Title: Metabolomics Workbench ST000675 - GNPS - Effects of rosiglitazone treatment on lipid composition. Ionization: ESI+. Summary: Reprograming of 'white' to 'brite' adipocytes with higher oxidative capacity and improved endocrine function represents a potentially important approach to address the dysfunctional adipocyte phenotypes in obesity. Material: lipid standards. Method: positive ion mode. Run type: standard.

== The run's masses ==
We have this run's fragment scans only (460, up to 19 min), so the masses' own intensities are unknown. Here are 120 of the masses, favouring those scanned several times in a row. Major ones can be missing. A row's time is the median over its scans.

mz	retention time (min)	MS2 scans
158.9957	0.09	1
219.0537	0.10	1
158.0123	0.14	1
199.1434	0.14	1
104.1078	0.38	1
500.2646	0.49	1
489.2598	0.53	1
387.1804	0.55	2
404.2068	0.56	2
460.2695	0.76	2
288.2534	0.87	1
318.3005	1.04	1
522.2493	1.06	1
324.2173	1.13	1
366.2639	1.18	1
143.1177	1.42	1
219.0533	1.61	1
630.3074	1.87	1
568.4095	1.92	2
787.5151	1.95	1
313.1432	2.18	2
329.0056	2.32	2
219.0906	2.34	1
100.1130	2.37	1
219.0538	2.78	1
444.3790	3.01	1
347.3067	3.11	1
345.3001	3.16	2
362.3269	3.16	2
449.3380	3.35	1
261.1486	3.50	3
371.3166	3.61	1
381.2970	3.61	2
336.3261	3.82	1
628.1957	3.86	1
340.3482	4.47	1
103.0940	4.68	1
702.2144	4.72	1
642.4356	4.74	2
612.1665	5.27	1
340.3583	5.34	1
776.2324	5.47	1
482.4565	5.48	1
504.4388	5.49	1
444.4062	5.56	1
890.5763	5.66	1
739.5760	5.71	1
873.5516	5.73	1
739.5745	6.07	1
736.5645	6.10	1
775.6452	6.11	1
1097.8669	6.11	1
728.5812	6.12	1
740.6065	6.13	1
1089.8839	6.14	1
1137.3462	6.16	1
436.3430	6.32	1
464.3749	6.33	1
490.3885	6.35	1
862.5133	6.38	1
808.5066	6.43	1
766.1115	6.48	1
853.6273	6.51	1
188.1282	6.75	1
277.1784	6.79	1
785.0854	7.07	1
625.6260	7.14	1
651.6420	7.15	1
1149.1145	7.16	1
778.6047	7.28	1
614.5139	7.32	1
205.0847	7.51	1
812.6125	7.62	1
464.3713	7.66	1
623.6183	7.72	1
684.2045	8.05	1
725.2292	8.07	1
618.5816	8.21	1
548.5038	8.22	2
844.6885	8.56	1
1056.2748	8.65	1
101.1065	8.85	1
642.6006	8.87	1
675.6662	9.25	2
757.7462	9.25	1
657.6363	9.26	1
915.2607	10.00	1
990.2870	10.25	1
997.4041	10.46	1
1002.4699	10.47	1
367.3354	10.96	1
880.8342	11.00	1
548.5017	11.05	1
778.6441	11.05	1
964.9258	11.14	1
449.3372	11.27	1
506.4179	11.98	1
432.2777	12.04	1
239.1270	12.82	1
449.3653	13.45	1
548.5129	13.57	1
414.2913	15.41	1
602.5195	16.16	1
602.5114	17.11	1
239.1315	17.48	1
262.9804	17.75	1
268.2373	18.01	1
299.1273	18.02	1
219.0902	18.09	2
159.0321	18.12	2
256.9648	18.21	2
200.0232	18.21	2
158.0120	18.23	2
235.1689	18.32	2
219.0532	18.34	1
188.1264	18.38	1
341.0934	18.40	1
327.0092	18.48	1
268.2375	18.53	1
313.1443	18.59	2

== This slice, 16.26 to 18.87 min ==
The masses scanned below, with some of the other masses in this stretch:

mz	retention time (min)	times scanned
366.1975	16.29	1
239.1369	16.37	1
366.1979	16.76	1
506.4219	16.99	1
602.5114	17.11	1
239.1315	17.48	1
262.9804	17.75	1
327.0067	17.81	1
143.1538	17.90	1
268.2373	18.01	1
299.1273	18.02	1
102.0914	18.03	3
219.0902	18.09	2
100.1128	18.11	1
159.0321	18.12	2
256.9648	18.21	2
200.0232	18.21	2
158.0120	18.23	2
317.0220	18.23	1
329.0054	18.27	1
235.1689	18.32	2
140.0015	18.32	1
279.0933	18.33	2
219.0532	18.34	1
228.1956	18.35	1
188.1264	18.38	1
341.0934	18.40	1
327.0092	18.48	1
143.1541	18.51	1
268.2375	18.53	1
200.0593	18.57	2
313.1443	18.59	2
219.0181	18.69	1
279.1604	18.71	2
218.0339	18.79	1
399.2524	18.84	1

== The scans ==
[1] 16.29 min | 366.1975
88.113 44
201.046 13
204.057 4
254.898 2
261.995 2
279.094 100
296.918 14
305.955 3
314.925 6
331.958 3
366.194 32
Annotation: Small ions: 88.113 C5H14N+. Ranked ion formulas (unconfirmed): C24H29ClN+, score 0.23.

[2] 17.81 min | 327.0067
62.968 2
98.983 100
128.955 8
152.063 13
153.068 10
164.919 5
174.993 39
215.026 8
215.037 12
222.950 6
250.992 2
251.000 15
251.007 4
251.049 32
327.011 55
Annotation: Tentative composition C9H19Cl3O4P+. Estimated probability 0.80.
Peak assignments: 327.011 = C9H19Cl3O4P+ (precursor); 222.950 = C8H6Cl3O+
Chance of each structure for C9H18Cl3O4P [M+H]+: 0.37 Tris(2-chloropropyl) phosphate, CC(Cl)COP(=O)(OCC(C)Cl)OCC(C)Cl; 0.17 Tris(1-chloro-2-propyl)phosphate, CC(CCl)OP(=O)(OC(C)CCl)OC(C)CCl; 0.06 bis(1-chloropropan-2-yl) 2-chloropropyl phosphate, CC(Cl)COP(=O)(OC(C)CCl)OC(C)CCl; 0.04 1-chloropropan-2-yl bis(2-chloropropyl) phosphate, CC(Cl)COP(=O)(OCC(C)Cl)OC(C)CCl; 0.04 Tris(3-chloropropyl) phosphate, O=P(OCCCCl)(OCCCCl)OCCCCl; 0.32 something else

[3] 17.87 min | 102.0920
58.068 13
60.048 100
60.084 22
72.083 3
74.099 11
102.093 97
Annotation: Tentative composition C5H12NO+.

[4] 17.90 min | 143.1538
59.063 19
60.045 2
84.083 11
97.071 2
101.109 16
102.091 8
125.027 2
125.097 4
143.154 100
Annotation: Tentative composition C8H19N2+. This spectrum alone may not be enough to confirm it.

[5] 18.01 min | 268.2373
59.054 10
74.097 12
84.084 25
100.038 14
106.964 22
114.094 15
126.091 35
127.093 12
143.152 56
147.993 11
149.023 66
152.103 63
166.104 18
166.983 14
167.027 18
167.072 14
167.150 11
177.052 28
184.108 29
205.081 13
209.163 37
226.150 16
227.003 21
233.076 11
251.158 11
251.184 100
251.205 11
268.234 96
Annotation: Mass differences fit C3H9N to 209.163. Small ions: 74.097 C4H12N+.

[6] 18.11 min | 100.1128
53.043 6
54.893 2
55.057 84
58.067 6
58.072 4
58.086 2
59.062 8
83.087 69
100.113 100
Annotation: Ion formula C6H14N+; adduct and structure open.

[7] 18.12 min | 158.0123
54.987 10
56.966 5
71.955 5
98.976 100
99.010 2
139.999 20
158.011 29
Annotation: Reads as inorganic or metal-containing ion. Estimated probability 0.80.

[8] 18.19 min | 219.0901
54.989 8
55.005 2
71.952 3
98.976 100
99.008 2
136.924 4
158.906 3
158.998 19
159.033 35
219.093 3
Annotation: Reads as metal adduct ion. Estimated probability 0.71.

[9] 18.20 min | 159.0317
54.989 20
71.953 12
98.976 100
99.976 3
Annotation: Reads as inorganic or metal-containing ion. Estimated probability 0.80.

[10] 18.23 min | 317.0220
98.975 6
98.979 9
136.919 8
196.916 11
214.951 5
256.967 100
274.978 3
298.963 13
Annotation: Reads as inorganic or metal-containing ion. Estimated probability 0.80.

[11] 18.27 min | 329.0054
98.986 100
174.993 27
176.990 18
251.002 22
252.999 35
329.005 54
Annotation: Likely formula C10H14N2O4S2 ([M+K]+, ion C10H14KN2O4S2+). Estimated probability 0.90. Class: Benzene and substituted derivatives. A better scan would help confirm this.
Peak assignments: 329.005 = C10H14KN2O4S2+ (precursor); 176.990 = C6H6KN2S+; 174.993 = C3H8KN2O2S+; 98.986 = C2H4KO2+

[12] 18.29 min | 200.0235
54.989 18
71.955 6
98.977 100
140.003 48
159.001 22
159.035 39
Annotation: Likely calcium adduct ion: CaC6H10NO4+. Estimated probability 0.80.

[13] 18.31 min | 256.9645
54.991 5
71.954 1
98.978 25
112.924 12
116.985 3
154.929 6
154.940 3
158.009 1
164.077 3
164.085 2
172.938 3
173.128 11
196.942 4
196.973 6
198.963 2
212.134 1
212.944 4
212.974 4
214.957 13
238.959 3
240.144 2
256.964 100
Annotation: Reads as inorganic or metal-containing ion. Estimated probability 0.80.

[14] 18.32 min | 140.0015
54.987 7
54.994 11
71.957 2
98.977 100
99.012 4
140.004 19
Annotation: Reads as inorganic or metal-containing ion. A better scan would help confirm this. Estimated probability 0.78.

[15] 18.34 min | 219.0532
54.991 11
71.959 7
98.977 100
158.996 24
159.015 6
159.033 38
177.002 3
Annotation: Reads as metal adduct ion. Estimated probability 0.60.

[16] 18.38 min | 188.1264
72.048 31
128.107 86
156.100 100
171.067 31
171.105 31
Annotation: Ion formula C9H18NO3+; adduct and structure open. A better scan would help confirm this. Much of the strong signal is not assigned to this ion.

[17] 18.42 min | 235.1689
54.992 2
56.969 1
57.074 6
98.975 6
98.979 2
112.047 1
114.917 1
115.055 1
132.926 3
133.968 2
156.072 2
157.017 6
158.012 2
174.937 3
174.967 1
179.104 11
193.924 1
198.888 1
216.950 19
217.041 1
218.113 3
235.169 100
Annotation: Tentative composition C15H23O2+.

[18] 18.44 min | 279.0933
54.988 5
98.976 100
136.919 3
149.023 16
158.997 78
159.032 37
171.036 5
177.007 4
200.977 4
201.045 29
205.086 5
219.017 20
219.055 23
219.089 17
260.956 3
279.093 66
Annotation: Ion formula C18H16OP+; adduct and structure open. Much of the strong signal is not assigned to this ion.

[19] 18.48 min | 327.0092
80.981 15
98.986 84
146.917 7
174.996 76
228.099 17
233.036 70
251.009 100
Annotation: Ion formula C9H19Cl3O4P+; adduct and structure open. A better scan would help confirm this.

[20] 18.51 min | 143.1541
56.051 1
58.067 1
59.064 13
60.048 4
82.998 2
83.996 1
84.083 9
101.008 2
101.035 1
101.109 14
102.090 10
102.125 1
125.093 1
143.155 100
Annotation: Mass differences fit C3H6 to 101.109. Small ions: 101.109 C5H13N2+.

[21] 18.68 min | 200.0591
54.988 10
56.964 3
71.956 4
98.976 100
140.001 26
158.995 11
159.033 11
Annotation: Likely calcium adduct ion: CaC7H14NO3+. Estimated probability 0.58.

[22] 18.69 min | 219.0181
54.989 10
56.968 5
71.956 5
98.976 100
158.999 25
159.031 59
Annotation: Reads as metal adduct ion. Estimated probability 0.66.

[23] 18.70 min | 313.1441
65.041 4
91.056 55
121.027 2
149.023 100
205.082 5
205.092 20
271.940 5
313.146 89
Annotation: [M+H]+ of C19H20O4; probably Benzyl butyl phthalate, CCCCOC(=O)c1ccccc1C(=O)OCc1ccccc1 or a near isomer. Estimated probability 0.80. Class: Benzene and substituted derivatives.
Peak assignments: 313.146 = C19H21O4+ (precursor); 149.023 = C8H5O3+; 91.056 = C7H7+
Chance of each structure for C19H20O4 [M+H]+: 0.44 Benzyl butyl phthalate, CCCCOC(=O)c1ccccc1C(=O)OCc1ccccc1; 0.56 something else

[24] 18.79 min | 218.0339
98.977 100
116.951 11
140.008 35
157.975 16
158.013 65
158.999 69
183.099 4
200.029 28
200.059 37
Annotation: Mass differences fit C2H4O2 to 158.013.

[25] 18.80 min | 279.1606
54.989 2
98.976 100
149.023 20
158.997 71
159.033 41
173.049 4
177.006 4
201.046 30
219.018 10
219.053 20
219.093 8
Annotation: Likely calcium adduct ion: CaC13H28O2Na+. Estimated probability 0.75.

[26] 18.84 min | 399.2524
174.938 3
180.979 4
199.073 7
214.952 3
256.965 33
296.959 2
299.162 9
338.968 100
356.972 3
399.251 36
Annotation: Tentative composition C18H40O7P+. Much of the strong signal is not assigned to this ion.

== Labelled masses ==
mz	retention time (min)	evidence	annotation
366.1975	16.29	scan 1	unlabelled
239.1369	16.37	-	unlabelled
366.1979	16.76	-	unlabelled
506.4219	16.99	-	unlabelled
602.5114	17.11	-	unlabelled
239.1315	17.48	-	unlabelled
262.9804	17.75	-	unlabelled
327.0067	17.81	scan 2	tentatively C9H19Cl3O4P+
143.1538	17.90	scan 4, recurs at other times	tentatively C8H19N2+ (perhaps background, or a peak's tail)
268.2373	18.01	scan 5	unlabelled
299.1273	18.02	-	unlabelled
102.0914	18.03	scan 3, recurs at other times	tentatively C5H12NO+ (perhaps background, or a peak's tail)
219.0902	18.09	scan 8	probably a metal adduct ion
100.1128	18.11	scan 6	probably C6H14N+
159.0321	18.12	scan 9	probably an inorganic or metal-containing ion
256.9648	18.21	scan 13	probably an inorganic or metal-containing ion
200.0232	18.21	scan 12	probably a calcium adduct ion
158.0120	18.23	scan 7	probably an inorganic or metal-containing ion
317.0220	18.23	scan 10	probably an inorganic or metal-containing ion
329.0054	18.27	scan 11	probably C10H14N2O4S2 [M+K]+
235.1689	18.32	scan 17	tentatively C15H23O2+
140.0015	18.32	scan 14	probably an inorganic or metal-containing ion
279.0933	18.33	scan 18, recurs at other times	probably C18H16OP+ (the spectrum may be mixed) (perhaps background, or a peak's tail)
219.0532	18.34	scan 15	probably a metal adduct ion
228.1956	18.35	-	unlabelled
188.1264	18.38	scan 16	probably C9H18NO3+ (the spectrum may be mixed)
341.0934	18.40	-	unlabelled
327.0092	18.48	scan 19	probably C9H19Cl3O4P+
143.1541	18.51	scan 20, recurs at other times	unlabelled (perhaps background, or a peak's tail)
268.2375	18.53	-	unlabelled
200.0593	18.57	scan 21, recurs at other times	probably a calcium adduct ion (perhaps background, or a peak's tail)
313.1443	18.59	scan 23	likely Benzyl butyl phthalate or an isomer, C19H20O4 [M+H]+, usually a lab contaminant
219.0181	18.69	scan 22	probably a metal adduct ion
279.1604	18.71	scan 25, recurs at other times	probably a calcium adduct ion (perhaps background, or a peak's tail)
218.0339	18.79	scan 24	unlabelled
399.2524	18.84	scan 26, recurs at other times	tentatively C18H40O7P+ (the spectrum may be mixed) (perhaps background, or a peak's tail)